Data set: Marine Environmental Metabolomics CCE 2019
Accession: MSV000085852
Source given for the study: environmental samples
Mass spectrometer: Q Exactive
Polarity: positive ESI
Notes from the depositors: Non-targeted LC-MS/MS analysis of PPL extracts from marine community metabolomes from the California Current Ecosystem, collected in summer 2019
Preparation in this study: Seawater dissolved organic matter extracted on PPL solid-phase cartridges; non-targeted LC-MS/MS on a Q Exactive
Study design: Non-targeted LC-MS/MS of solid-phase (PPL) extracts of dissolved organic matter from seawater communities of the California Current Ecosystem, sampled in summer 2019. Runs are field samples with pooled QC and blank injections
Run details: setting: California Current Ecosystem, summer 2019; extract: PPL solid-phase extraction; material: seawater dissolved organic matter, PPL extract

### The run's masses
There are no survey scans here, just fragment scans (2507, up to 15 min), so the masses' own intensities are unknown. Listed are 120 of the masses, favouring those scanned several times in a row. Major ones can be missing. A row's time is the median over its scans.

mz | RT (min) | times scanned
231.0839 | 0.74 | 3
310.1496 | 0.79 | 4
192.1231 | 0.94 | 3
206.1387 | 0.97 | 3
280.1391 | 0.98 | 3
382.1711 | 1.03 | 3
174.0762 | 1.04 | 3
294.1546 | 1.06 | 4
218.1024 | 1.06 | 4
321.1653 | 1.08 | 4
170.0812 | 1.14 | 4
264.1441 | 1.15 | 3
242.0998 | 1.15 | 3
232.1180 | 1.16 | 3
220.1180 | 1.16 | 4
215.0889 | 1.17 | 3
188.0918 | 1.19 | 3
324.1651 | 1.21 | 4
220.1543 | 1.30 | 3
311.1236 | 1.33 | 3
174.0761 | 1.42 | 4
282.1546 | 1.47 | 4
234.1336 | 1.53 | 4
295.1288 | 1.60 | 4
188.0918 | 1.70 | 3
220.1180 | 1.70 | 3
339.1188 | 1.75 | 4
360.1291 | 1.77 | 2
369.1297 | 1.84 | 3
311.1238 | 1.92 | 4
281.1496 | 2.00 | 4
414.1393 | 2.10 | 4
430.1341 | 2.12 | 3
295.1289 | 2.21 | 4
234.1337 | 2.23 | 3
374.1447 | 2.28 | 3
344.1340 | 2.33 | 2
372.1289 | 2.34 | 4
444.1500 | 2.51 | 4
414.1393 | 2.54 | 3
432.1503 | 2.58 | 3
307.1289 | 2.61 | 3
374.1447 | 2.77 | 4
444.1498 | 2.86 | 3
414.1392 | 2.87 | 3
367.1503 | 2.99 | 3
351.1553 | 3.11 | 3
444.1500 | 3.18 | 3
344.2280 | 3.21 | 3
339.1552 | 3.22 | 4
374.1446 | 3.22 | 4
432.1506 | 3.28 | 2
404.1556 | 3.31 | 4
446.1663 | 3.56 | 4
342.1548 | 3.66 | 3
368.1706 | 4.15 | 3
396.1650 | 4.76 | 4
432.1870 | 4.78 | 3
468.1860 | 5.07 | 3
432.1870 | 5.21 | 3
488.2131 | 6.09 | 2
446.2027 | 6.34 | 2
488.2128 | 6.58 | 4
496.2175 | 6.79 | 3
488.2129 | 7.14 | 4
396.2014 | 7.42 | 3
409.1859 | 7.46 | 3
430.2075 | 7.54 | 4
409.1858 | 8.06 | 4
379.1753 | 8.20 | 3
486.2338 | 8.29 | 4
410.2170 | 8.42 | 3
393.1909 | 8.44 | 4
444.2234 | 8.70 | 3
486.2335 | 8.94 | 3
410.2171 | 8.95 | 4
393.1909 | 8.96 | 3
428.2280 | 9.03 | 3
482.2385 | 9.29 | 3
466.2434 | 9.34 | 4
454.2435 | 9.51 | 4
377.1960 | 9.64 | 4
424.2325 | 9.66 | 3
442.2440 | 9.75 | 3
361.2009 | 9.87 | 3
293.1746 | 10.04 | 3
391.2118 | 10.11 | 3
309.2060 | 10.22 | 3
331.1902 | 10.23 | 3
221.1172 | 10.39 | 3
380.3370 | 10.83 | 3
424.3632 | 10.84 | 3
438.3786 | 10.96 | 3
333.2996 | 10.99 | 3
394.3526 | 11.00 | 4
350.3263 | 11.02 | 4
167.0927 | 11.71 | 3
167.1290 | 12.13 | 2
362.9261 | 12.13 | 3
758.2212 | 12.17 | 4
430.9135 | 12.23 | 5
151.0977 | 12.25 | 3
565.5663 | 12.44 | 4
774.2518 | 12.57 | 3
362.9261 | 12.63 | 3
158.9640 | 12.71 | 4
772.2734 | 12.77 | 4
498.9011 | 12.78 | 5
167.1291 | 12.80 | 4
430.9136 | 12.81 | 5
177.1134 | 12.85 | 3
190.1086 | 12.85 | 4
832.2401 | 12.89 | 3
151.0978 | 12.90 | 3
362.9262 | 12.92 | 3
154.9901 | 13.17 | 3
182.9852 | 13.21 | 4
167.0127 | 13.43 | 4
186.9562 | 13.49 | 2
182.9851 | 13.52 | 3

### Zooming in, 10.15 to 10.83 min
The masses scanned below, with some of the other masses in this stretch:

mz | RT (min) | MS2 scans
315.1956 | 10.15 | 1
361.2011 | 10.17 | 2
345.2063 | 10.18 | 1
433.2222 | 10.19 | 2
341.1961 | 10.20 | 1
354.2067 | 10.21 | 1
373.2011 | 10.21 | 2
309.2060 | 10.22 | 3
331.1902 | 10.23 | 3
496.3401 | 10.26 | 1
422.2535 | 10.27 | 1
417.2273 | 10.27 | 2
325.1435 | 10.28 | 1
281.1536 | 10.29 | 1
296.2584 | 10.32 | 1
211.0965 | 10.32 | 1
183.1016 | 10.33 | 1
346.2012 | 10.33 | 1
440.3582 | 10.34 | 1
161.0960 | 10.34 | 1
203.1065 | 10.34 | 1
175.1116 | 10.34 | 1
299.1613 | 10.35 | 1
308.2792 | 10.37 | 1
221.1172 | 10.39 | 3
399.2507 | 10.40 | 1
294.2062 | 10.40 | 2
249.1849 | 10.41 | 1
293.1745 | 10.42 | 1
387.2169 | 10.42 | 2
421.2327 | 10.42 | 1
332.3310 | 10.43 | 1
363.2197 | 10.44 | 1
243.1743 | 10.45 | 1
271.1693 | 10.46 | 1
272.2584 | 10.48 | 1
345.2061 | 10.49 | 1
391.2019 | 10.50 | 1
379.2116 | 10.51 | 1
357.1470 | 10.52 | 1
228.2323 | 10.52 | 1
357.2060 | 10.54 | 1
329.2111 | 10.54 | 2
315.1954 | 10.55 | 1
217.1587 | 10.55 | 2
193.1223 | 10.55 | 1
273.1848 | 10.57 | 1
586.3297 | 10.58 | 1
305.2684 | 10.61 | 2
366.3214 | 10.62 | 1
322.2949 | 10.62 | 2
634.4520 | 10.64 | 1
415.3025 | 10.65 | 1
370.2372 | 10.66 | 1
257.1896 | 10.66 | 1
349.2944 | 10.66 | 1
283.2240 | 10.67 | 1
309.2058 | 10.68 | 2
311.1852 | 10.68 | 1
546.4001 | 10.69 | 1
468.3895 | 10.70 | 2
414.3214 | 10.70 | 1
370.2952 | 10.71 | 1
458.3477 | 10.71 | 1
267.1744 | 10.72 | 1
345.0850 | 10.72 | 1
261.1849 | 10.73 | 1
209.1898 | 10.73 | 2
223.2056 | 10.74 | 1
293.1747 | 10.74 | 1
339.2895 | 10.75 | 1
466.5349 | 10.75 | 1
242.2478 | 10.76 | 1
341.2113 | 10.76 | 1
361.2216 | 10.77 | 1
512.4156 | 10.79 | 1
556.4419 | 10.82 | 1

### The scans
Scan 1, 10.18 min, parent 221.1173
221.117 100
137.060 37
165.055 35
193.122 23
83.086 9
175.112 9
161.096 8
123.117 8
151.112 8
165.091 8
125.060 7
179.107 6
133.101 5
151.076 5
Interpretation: The ion is C13H17O3+.
Peak assignments:
  221.117 C13H17O3+ precursor
  193.122 C12H17O2+ loss of CO
  179.107 C11H15O2+ loss of C2H2O
  175.112 C12H15O+ loss of CH2O2
  165.091 C10H13O2+ loss of C3H4O
  165.055 C9H9O3+ loss of C4H8
  161.096 C11H13O+ loss of C2H4O2
  151.112 C10H15O+ loss of C3H2O2
  151.076 C9H11O2+ loss of C4H6O
  137.060 C8H9O2+ loss of C5H8O
  133.101 C10H13+ loss of C3H4O3
  125.060 C7H9O2+ loss of C6H8O
  123.117 C9H15+ loss of C4H2O3
  83.086 C6H11+

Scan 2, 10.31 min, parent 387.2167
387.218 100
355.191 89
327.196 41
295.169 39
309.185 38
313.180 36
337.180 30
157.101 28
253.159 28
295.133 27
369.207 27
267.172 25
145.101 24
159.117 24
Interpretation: The ion is C23H31O5+.
Peak assignments:
  387.218 C23H31O5+ precursor
  369.207 C23H29O4+ loss of H2O
  355.191 C22H27O4+ loss of CH4O
  337.180 C22H25O3+
  327.196 C21H27O3+ loss of C2H4O2
  313.180 C20H25O3+ loss of C3H6O2
  309.185 C21H25O2+ loss of C2H6O3
  295.169 C20H23O2+ loss of C3H8O3
  253.159 C18H21O+
  159.117 C12H15+
  157.101 C12H13+
  145.101 C11H13+

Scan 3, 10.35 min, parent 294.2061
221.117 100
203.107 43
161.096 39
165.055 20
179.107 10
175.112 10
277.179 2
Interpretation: The ion is C17H28NO3+. Class: Benzene and substituted derivatives.
Peak assignments:
  221.117 C13H17O3+ loss of C4H11N
  179.107 C11H15O2+
  175.112 C12H15O+
  165.055 C9H9O3+
  161.096 C11H13O+

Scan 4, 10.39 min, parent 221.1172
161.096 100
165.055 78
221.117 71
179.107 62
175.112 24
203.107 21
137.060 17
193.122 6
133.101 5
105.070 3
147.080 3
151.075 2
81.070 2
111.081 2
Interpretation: The ion is C13H17O3+.
Peak assignments:
  221.117 C13H17O3+ precursor
  203.107 C13H15O2+ loss of H2O
  193.122 C12H17O2+ loss of CO
  179.107 C11H15O2+ loss of C2H2O
  175.112 C12H15O+ loss of CH2O2
  165.055 C9H9O3+ loss of C4H8
  161.096 C11H13O+ loss of C2H4O2
  137.060 C8H9O2+ loss of C5H8O
  133.101 C10H13+ loss of C3H4O3

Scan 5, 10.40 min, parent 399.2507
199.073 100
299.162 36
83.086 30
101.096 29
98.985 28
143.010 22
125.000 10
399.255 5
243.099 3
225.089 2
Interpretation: Level 2: Tri(butoxyethyl)phosphate | C18H39O7P | [M+H]+ | CCCCOCCOP(=O)(OCCOCCCC)OCCOCCCC Regioisomers cannot be ruled out by MS2. Compound class: Organic phosphoric acids and derivatives.
Peak assignments:
  399.255 C18H40O7P+ precursor
  299.162 C12H28O6P+ (*OP(=O)(OCCOCCCC)OCCOCCCC)
  243.099 C8H20O6P+
  225.089 C8H18O5P+
  199.073 C6H16O5P+
  143.010 C2H8O5P+
  125.000 C2H6O4P+
  101.096 C6H13O+ (*CCOCCCC)
  98.985 H4O4P+
  83.086 C6H11+

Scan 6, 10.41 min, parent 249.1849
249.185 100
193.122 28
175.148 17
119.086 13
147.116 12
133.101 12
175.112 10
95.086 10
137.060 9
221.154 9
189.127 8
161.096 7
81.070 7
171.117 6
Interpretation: The ion is C16H25O2+.
Peak assignments:
  249.185 C16H25O2+ precursor
  221.154 C14H21O2+ loss of C2H4
  193.122 C12H17O2+ loss of C4H8
  189.127 C13H17O+ loss of C3H8O
  175.148 C13H19+ loss of C3H6O2
  175.112 C12H15O+ loss of C4H10O
  171.117 C13H15+
  161.096 C11H13O+ loss of C5H12O
  147.116 C11H15+
  137.060 C8H9O2+
  133.101 C10H13+
  119.086 C9H11+
  95.086 C7H11+
  81.070 C6H9+

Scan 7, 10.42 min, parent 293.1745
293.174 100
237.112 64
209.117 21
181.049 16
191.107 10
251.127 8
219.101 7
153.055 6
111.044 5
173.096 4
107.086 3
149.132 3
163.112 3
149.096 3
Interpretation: C17H25O4+; most likely C17H24O4 as [M+H]+. No structure assigned.
Peak assignments:
  293.174 C17H25O4+ precursor
  237.112 C13H17O4+ loss of C4H8
  219.101 C13H15O3+ loss of C4H10O
  209.117 C12H17O3+ loss of C5H8O
  191.107 C12H15O2+
  181.049 C9H9O4+
  173.096 C12H13O+
  163.112 C11H15O+
  153.055 C8H9O3+
  149.132 C11H17+
  149.096 C10H13O+
  111.044 C6H7O2+
  107.086 C8H11+

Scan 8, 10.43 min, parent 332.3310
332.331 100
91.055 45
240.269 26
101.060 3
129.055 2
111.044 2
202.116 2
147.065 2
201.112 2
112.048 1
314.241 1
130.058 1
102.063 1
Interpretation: Benzyl-dimethyl-tetradecylammonium, CCCCCCCCCCCCCC[N+](C)(C)Cc1ccccc1 or a close isomer (C23H42N, [M]+). Class: Benzene and substituted derivatives.
Peak assignments:
  332.331 C23H42N+ precursor
  240.269 C16H34N+ loss of C7H8
  91.055 C7H7+

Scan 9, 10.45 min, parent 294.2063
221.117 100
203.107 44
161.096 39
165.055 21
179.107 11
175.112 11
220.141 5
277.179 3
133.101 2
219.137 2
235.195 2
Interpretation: The ion is C17H28NO3+. Class: Benzene and substituted derivatives.
Peak assignments:
  221.117 C13H17O3+ loss of C4H11N
  179.107 C11H15O2+
  175.112 C12H15O+
  165.055 C9H9O3+
  161.096 C11H13O+

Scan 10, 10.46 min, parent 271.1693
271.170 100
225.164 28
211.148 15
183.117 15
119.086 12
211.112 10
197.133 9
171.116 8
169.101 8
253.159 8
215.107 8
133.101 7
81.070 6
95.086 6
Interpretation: The ion is C18H23O2+.
Peak assignments:
  271.170 C18H23O2+ precursor
  253.159 C18H21O+ loss of H2O
  225.164 C17H21+ loss of CH2O2
  215.107 C14H15O2+ loss of C4H8
  211.148 C16H19+ loss of C2H4O2
  211.112 C15H15O+ loss of C3H8O
  197.133 C15H17+ loss of C3H6O2
  183.117 C14H15+ loss of C4H8O2
  171.116 C13H15+
  169.101 C13H13+
  133.101 C10H13+
  119.086 C9H11+
  95.086 C7H11+
  81.070 C6H9+

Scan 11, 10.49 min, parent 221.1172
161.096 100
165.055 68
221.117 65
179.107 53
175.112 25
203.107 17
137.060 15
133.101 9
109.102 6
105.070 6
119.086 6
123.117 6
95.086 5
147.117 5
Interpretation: The ion is C13H17O3+.
Peak assignments:
  221.117 C13H17O3+ precursor
  203.107 C13H15O2+ loss of H2O
  179.107 C11H15O2+ loss of C2H2O
  175.112 C12H15O+ loss of CH2O2
  165.055 C9H9O3+ loss of C4H8
  161.096 C11H13O+ loss of C2H4O2
  147.117 C11H15+ loss of C2H2O3
  137.060 C8H9O2+ loss of C5H8O
  133.101 C10H13+ loss of C3H4O3
  123.117 C9H15+ loss of C4H2O3
  119.086 C9H11+
  109.102 C8H13+
  105.070 C8H9+
  95.086 C7H11+

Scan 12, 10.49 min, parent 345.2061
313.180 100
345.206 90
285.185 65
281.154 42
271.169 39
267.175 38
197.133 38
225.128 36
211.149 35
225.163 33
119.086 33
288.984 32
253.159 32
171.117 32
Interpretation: The ion is C21H29O4+.
Peak assignments:
  345.206 C21H29O4+ precursor
  313.180 C20H25O3+ loss of CH4O
  285.185 C19H25O2+ loss of C2H4O2
  281.154 C19H21O2+
  271.169 C18H23O2+ loss of C3H6O2
  267.175 C19H23O+ loss of C2H6O3
  253.159 C18H21O+ loss of C3H8O3
  225.128 C16H17O+
  211.149 C16H19+
  197.133 C15H17+
  171.117 C13H15+
  119.086 C9H11+

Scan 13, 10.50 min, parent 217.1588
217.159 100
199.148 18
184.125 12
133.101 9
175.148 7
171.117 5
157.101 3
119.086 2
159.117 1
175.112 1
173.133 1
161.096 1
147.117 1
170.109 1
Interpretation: The ion is C15H21O+.
Peak assignments:
  217.159 C15H21O+ precursor
  199.148 C15H19+ loss of H2O
  184.125 C14H16+•
  175.148 C13H19+ loss of C2H2O
  175.112 C12H15O+ loss of C3H6
  173.133 C13H17+ loss of C2H4O
  171.117 C13H15+ loss of C2H6O
  161.096 C11H13O+ loss of C4H8
  159.117 C12H15+ loss of C3H6O
  157.101 C12H13+ loss of C3H8O
  147.117 C11H15+ loss of C4H6O
  133.101 C10H13+ loss of C5H8O
  119.086 C9H11+ loss of C6H10O

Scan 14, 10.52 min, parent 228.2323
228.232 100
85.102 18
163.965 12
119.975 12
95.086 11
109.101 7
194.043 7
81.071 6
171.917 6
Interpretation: The ion is C14H30NO+.
Peak assignments:
  228.232 C14H30NO+ precursor
  109.101 C8H13+
  95.086 C7H11+
  85.102 C6H13+
  81.071 C6H9+

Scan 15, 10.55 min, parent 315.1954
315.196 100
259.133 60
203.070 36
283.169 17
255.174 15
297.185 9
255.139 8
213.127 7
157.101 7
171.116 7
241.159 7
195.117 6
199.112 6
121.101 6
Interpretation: The ion is C20H27O3+.
Peak assignments:
  315.196 C20H27O3+ precursor
  297.185 C20H25O2+ loss of H2O
  283.169 C19H23O2+ loss of CH4O
  259.133 C16H19O3+ loss of C4H8
  255.174 C18H23O+ loss of C2H4O2
  255.139 C17H19O2+ loss of C3H8O
  241.159 C17H21O+ loss of C3H6O2
  213.127 C15H17O+
  203.070 C12H11O3+
  199.112 C14H15O+
  195.117 C15H15+
  171.116 C13H15+
  157.101 C12H13+
  121.101 C9H13+

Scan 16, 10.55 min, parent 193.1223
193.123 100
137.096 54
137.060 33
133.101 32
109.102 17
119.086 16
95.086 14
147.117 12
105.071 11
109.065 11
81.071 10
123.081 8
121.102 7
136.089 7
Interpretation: The ion is C12H17O2+.
Peak assignments:
  193.123 C12H17O2+ precursor
  147.117 C11H15+ loss of CH2O2
  137.096 C9H13O+ loss of C3H4O
  137.060 C8H9O2+ loss of C4H8
  136.089 C9H12O+•
  133.101 C10H13+ loss of C2H4O2
  123.081 C8H11O+ loss of C4H6O
  121.102 C9H13+ loss of C3H4O2
  119.086 C9H11+ loss of C3H6O2
  109.102 C8H13+ loss of C4H4O2
  109.065 C7H9O+ loss of C5H8O
  105.071 C8H9+ loss of C4H8O2
  95.086 C7H11+ loss of C5H6O2
  81.071 C6H9+

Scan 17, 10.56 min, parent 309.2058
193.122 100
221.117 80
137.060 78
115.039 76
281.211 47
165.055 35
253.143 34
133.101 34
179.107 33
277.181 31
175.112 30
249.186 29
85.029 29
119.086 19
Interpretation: The ion is C18H29O4+.
Peak assignments:
  281.211 C17H29O3+ loss of CO
  277.181 C17H25O3+ loss of CH4O
  249.186 C16H25O2+ loss of C2H4O2
  193.122 C12H17O2+
  179.107 C11H15O2+
  175.112 C12H15O+
  165.055 C9H9O3+
  137.060 C8H9O2+
  133.101 C10H13+
  119.086 C9H11+
  115.039 C5H7O3+
  85.029 C4H5O2+

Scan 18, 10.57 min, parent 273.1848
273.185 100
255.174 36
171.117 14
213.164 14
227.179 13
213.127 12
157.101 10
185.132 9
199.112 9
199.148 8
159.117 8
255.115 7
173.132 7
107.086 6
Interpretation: The ion is C18H25O2+.
Peak assignments:
  273.185 C18H25O2+ precursor
  255.174 C18H23O+ loss of H2O
  227.179 C17H23+ loss of CH2O2
  213.164 C16H21+ loss of C2H4O2
  213.127 C15H17O+ loss of C3H8O
  199.148 C15H19+ loss of C3H6O2
  199.112 C14H15O+ loss of C4H10O
  185.132 C14H17+ loss of C4H8O2
  173.132 C13H17+
  171.117 C13H15+
  159.117 C12H15+
  157.101 C12H13+
  107.086 C8H11+

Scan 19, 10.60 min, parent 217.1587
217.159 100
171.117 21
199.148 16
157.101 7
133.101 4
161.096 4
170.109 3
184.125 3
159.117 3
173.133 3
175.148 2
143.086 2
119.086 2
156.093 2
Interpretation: The ion is C15H21O+.
Peak assignments:
  217.159 C15H21O+ precursor
  199.148 C15H19+ loss of H2O
  184.125 C14H16+•
  175.148 C13H19+ loss of C2H2O
  173.133 C13H17+ loss of C2H4O
  171.117 C13H15+ loss of C2H6O
  170.109 C13H14+•
  161.096 C11H13O+ loss of C4H8
  159.117 C12H15+ loss of C3H6O
  157.101 C12H13+ loss of C3H8O
  143.086 C11H11+ loss of C4H10O
  133.101 C10H13+ loss of C5H8O
  119.086 C9H11+ loss of C6H10O

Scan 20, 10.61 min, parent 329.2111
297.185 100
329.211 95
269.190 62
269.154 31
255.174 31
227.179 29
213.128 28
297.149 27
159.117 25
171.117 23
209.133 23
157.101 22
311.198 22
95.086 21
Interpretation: The ion is C21H29O3+.
Peak assignments:
  329.211 C21H29O3+ precursor
  297.185 C20H25O2+ loss of CH4O
  269.190 C19H25O+ loss of C2H4O2
  269.154 C18H21O2+ loss of C3H8O
  255.174 C18H23O+ loss of C3H6O2
  213.128 C15H17O+
  209.133 C16H17+
  171.117 C13H15+
  159.117 C12H15+
  157.101 C12H13+
  95.086 C7H11+

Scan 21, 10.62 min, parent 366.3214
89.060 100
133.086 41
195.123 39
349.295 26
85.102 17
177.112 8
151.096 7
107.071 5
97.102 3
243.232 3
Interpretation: C19H44NO5+; most likely C19H40O5 as [M+NH4]+. No structure assigned.
Chance of each structure for C19H40O5 [M+NH4]+:
  2-[2-[2-(2-undecoxyethoxy)ethoxy]ethoxy]ethanol, CCCCCCCCCCCOCCOCCOCCOCCO 49%
  something else 51%
Peak assignments:
  349.295 C19H41O5+ loss of NH3
  195.123 C8H19O5+
  151.096 C6H15O4+
  107.071 C4H11O3+
  85.102 C6H13+

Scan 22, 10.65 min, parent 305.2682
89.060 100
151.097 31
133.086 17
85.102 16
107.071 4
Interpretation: The ion is C17H37O4+. Class: Organooxygen compounds.
Peak assignments:
  151.097 C6H15O4+
  107.071 C4H11O3+
  85.102 C6H13+

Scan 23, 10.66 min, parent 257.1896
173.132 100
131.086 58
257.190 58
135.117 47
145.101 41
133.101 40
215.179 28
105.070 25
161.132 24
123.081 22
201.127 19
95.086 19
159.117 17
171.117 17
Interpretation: The ion is C18H25O+.
Peak assignments:
  257.190 C18H25O+ precursor
  215.179 C16H23+ loss of C2H2O
  201.127 C14H17O+ loss of C4H8
  173.132 C13H17+ loss of C5H8O
  171.117 C13H15+ loss of C5H10O
  161.132 C12H17+ loss of C6H8O
  159.117 C12H15+ loss of C6H10O
  145.101 C11H13+
  135.117 C10H15+
  133.101 C10H13+
  131.086 C10H11+
  123.081 C8H11O+
  105.070 C8H9+
  95.086 C7H11+

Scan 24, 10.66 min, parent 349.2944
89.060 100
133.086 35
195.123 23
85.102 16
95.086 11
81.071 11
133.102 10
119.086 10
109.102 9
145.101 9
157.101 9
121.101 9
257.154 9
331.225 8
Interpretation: Elutes with scan 21, and together they fit one molecule, C19H40O5, as [M+NH4]+ there and [M+H]+ here. [M+H]+ of C19H40O5; a weak lead is 2-[2-[2-(2-undecoxyethoxy)ethoxy]ethoxy]ethanol, CCCCCCCCCCCOCCOCCOCCOCCO or something close to it. Class: Organooxygen compounds.
Peak assignments:
  195.123 C8H19O5+
  145.101 C11H13+
  133.102 C10H13+
  121.101 C9H13+
  119.086 C9H11+
  109.102 C8H13+
  95.086 C7H11+
  85.102 C6H13+
  81.071 C6H9+

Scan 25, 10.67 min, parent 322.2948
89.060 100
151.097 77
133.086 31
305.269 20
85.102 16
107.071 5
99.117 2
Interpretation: [M+NH4]+ of C17H36O4; a weak lead is 2-[2-(2-undecoxyethoxy)ethoxy]ethanol, CCCCCCCCCCCOCCOCCOCCO or something close to it. Class: Organooxygen compounds.
Peak assignments:
  305.269 C17H37O4+ loss of NH3
  151.097 C6H15O4+
  107.071 C4H11O3+
  85.102 C6H13+

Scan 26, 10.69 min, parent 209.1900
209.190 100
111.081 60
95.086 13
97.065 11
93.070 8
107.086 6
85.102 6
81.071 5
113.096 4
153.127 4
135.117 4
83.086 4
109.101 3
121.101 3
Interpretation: The ion is C14H25O+.
Peak assignments:
  209.190 C14H25O+ precursor
  153.127 C10H17O+ loss of C4H8
  135.117 C10H15+ loss of C4H10O
  121.101 C9H13+ loss of C5H12O
  113.096 C7H13O+ loss of C7H12
  111.081 C7H11O+ loss of C7H14
  109.101 C8H13+
  107.086 C8H11+
  97.065 C6H9O+
  95.086 C7H11+
  93.070 C7H9+
  85.102 C6H13+
  83.086 C6H11+
  81.071 C6H9+

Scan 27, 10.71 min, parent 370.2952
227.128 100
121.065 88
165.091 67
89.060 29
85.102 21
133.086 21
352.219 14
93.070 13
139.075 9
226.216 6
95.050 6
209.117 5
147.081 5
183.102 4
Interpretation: C21H40NO4+; most likely C21H36O4 as [M+NH4]+. No structure assigned. Class: Phenol ethers.
Chance of each structure for C21H36O4 [M+NH4]+:
  CCCCCCC(C)(C)c1ccc(OCCOCCOCCO)cc1 29%
  something else 71%
Peak assignments:
  227.128 C12H19O4+
  165.091 C10H13O2+
  147.081 C10H11O+
  139.075 C8H11O2+
  121.065 C8H9O+
  95.050 C6H7O+
  93.070 C7H9+
  85.102 C6H13+

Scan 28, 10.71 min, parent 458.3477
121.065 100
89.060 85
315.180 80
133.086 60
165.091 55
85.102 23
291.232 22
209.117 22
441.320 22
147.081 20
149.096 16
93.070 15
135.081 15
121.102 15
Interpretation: The ion is C25H48NO6+. Class: Benzene and substituted derivatives.
Peak assignments:
  315.180 C16H27O6+
  209.117 C12H17O3+
  165.091 C10H13O2+
  149.096 C10H13O+
  147.081 C10H11O+
  135.081 C9H11O+
  121.102 C9H13+
  121.065 C8H9O+
  93.070 C7H9+
  85.102 C6H13+

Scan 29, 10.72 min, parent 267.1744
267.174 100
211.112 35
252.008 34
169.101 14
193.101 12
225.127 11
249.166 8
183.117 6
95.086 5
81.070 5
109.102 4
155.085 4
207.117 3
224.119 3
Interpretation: The ion is C19H23O+.
Peak assignments:
  267.174 C19H23O+ precursor
  249.166 C19H21+ loss of H2O
  225.127 C16H17O+ loss of C3H6
  211.112 C15H15O+ loss of C4H8
  207.117 C16H15+ loss of C3H8O
  193.101 C15H13+ loss of C4H10O
  183.117 C14H15+ loss of C5H8O
  169.101 C13H13+ loss of C6H10O
  155.085 C12H11+
  109.102 C8H13+
  95.086 C7H11+
  81.070 C6H9+

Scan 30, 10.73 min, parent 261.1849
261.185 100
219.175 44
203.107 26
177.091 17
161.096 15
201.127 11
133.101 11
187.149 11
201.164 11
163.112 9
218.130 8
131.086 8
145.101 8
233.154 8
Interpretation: The ion is C17H25O2+.
Peak assignments:
  261.185 C17H25O2+ precursor
  233.154 C15H21O2+ loss of C2H4
  219.175 C15H23O+ loss of C2H2O
  218.130 C14H18O2+•
  203.107 C13H15O2+ loss of C4H10
  201.164 C15H21+ loss of C2H4O2
  187.149 C14H19+ loss of C3H6O2
  177.091 C11H13O2+ loss of C6H12
  163.112 C11H15O+ loss of C6H10O
  161.096 C11H13O+
  145.101 C11H13+
  133.101 C10H13+
  131.086 C10H11+

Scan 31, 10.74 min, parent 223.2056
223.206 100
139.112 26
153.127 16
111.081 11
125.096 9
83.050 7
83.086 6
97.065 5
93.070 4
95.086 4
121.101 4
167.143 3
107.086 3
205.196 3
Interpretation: C15H27O+; most likely C15H26O as [M+H]+. No structure assigned.
Peak assignments:
  223.206 C15H27O+ precursor
  205.196 C15H25+ loss of H2O
  167.143 C11H19O+ loss of C4H8
  153.127 C10H17O+ loss of C5H10
  139.112 C9H15O+ loss of C6H12
  125.096 C8H13O+ loss of C7H14
  121.101 C9H13+
  111.081 C7H11O+
  107.086 C8H11+
  97.065 C6H9O+
  95.086 C7H11+
  93.070 C7H9+
  83.086 C6H11+
  83.050 C5H7O+

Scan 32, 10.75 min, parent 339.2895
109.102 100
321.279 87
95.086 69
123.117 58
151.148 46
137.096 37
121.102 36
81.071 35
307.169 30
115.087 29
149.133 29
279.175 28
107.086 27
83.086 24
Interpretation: The ion is C21H39O3+.
Peak assignments:
  321.279 C21H37O2+ loss of H2O
  151.148 C11H19+
  149.133 C11H17+
  137.096 C9H13O+
  123.117 C9H15+
  121.102 C9H13+
  109.102 C8H13+
  107.086 C8H11+
  95.086 C7H11+
  83.086 C6H11+
  81.071 C6H9+

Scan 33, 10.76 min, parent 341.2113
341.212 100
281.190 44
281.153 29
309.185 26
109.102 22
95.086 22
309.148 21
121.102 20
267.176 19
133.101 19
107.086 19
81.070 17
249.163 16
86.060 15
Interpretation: The ion is C22H29O3+.
Chance of each structure for C22H32O5 [M+H-2H2O]+:
  COC(=O)C=C1CCC2C(C(=O)CC3C(C)(C(=O)OC)CCCC23C)C1C 13%
  something else 87%
Peak assignments:
  341.212 C22H29O3+ precursor
  309.185 C21H25O2+ loss of CH4O
  281.190 C20H25O+ loss of C2H4O2
  267.176 C19H23O+ loss of C3H6O2
  133.101 C10H13+
  121.102 C9H13+
  109.102 C8H13+
  107.086 C8H11+
  95.086 C7H11+
  81.070 C6H9+

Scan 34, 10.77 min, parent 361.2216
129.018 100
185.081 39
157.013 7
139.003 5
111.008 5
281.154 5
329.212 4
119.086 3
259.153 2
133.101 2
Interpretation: Tributyl citrate, CCCCOC(=O)CC(O)(CC(=O)OCCCC)C(=O)OCCCC or a close isomer (C18H32O7, [M+H]+). Class: Carboxylic acids and derivatives.
Chance of each structure for C18H32O7 [M+H]+:
  Tributyl citrate, CCCCOC(=O)CC(O)(CC(=O)OCCCC)C(=O)OCCCC 29%
  tris(2-methylpropyl) 2-hydroxypropane-1,2,3-tricarboxylate, CC(C)COC(=O)CC(O)(CC(=O)OCC(C)C)C(=O)OCC(C)C 4%
  something else 67%
Peak assignments:
  185.081 C9H13O4+
  157.013 C6H5O5+
  129.018 C5H5O4+
  111.008 C5H3O3+

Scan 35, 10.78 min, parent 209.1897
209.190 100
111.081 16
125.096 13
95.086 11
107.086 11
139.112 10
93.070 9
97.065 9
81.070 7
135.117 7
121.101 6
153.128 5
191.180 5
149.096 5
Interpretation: The ion is C14H25O+.
Peak assignments:
  209.190 C14H25O+ precursor
  191.180 C14H23+ loss of H2O
  153.128 C10H17O+ loss of C4H8
  139.112 C9H15O+ loss of C5H10
  135.117 C10H15+ loss of C4H10O
  125.096 C8H13O+ loss of C6H12
  121.101 C9H13+ loss of C5H12O
  111.081 C7H11O+ loss of C7H14
  107.086 C8H11+
  97.065 C6H9O+
  95.086 C7H11+
  93.070 C7H9+
  81.070 C6H9+

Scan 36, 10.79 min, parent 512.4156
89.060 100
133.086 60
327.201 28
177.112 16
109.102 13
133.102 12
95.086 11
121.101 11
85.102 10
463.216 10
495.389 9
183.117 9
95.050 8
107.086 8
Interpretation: C26H58NO8+; most likely C26H54O8 as [M+NH4]+. No structure assigned. Class: Organooxygen compounds.
Chance of each structure for C26H54O8 [M+NH4]+:
  Dodecylheptaglycol, CCCCCCCCCCCCOCCOCCOCCOCCOCCOCCOCCO 22%
  something else 78%
Peak assignments:
  495.389 C26H55O8+ loss of NH3
  183.117 C14H15+
  177.112 C8H17O4+
  133.102 C10H13+
  133.086 C6H13O3+
  121.101 C9H13+
  109.102 C8H13+
  107.086 C8H11+
  95.086 C7H11+
  95.050 C6H7O+
  89.060 C4H9O2+
  85.102 C6H13+

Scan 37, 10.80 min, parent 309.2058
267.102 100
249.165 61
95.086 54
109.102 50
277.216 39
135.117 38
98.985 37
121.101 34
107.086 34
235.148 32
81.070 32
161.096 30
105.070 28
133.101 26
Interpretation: The ion is C18H29O4+. This scan alone may not settle the call.
Peak assignments:
  161.096 C11H13O+
  135.117 C10H15+
  133.101 C10H13+
  121.101 C9H13+
  109.102 C8H13+
  107.086 C8H11+
  105.070 C8H9+
  95.086 C7H11+
  81.070 C6H9+

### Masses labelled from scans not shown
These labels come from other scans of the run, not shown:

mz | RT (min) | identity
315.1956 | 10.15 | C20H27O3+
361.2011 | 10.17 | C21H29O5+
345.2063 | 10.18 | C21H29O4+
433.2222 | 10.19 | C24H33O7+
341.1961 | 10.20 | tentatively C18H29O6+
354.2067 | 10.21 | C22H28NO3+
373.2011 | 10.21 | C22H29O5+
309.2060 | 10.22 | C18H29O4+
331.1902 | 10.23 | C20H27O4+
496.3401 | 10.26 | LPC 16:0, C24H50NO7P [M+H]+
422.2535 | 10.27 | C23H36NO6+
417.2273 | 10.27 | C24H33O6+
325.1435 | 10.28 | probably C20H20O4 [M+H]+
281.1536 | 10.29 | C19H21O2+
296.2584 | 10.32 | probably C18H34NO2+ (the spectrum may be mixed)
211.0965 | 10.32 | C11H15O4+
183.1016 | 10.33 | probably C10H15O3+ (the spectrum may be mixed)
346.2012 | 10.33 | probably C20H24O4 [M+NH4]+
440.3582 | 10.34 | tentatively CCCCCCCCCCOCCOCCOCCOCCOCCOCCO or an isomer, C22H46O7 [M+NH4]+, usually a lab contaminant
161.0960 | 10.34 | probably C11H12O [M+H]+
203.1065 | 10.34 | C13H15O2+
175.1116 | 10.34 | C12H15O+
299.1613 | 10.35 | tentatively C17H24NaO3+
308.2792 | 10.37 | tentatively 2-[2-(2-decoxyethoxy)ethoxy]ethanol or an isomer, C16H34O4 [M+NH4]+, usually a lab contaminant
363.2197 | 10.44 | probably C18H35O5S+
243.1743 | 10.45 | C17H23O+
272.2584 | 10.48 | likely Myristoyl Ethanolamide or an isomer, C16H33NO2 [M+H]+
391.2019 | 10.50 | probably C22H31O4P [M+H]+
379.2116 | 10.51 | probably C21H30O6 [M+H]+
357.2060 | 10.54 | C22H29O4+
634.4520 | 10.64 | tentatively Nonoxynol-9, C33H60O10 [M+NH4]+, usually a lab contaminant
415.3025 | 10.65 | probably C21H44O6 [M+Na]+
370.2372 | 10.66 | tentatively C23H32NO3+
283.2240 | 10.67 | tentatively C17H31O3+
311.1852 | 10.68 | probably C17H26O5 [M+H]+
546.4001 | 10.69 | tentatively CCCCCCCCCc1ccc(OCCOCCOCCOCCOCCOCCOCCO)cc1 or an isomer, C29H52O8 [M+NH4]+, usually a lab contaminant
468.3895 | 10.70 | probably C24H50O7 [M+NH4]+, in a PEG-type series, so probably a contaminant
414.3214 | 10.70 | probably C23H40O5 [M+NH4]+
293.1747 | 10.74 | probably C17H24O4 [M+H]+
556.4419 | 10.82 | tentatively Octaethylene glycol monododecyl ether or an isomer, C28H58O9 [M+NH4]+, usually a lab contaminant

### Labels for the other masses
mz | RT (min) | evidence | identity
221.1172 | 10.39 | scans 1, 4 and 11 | C13H17O3+
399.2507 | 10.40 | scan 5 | putatively Tri(butoxyethyl)phosphate, C18H39O7P [M+H]+, usually a lab contaminant
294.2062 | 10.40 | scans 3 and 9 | C17H28NO3+
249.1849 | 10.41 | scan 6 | C16H25O2+
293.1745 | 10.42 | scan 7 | probably C17H24O4 [M+H]+
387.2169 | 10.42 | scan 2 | C23H31O5+
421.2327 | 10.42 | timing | probably [M+Na]+ of the molecule that gives 399.2507 (putatively Tri(butoxyethyl)phosphate), usually a lab contaminant
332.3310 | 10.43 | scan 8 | Benzyl-dimethyl-tetradecylammonium or an isomer, C23H42N [M]+, usually a lab contaminant
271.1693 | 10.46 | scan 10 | C18H23O2+
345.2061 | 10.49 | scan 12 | C21H29O4+
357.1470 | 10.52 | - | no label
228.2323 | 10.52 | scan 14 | C14H30NO+
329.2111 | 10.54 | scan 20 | C21H29O3+
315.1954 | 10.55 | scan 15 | C20H27O3+
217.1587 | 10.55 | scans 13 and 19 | C15H21O+
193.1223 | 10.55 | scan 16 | C12H17O2+
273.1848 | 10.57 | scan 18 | C18H25O2+
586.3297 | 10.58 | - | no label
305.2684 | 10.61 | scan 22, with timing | probably [M+H]+ of the molecule that gives 322.2949 (tentatively 2-[2-(2-undecoxyethoxy)ethoxy]ethanol or an isomer), usually a lab contaminant
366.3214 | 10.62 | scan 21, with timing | probably [M+NH4]+ of the molecule that gives 349.2944 (C19H40O5), usually a lab contaminant
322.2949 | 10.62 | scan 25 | tentatively 2-[2-(2-undecoxyethoxy)ethoxy]ethanol or an isomer, C17H36O4 [M+NH4]+, usually a lab contaminant
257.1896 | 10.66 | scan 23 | C18H25O+
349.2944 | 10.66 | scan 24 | tentatively 2-[2-[2-(2-undecoxyethoxy)ethoxy]ethoxy]ethanol or an isomer, C19H40O5 [M+H]+, usually a lab contaminant
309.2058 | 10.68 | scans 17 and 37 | C18H29O4+
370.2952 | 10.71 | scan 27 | probably C21H36O4 [M+NH4]+
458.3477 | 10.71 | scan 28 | C25H48NO6+
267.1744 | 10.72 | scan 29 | C19H23O+
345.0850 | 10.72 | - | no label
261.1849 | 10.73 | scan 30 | C17H25O2+
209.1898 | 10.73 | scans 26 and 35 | C14H25O+
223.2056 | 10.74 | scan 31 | probably C15H26O [M+H]+
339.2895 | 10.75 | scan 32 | C21H39O3+
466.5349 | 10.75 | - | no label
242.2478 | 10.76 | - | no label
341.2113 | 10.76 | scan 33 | C22H29O3+
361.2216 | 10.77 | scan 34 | Tributyl citrate or an isomer, C18H32O7 [M+H]+, usually a lab contaminant
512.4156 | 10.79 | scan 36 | probably C26H54O8 [M+NH4]+, in a PEG-type series, so probably a contaminant

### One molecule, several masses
- At 10.40 min, 2 masses probably come from one molecule, putatively Tri(butoxyethyl)phosphate (C18H39O7P), usually a lab contaminant: 399.2507 [M+H]+ and 421.2327 [M+Na]+.
- At 10.62 min, 2 masses probably come from one molecule, tentatively 2-[2-(2-undecoxyethoxy)ethoxy]ethanol or an isomer (C17H36O4), usually a lab contaminant: 322.2949 [M+NH4]+ and 305.2684 [M+H]+.
- At 10.66 min, 2 masses probably come from one molecule, tentatively 2-[2-[2-(2-undecoxyethoxy)ethoxy]ethoxy]ethanol or an isomer (C19H40O5), usually a lab contaminant: 349.2944 [M+H]+ and 366.3214 [M+NH4]+.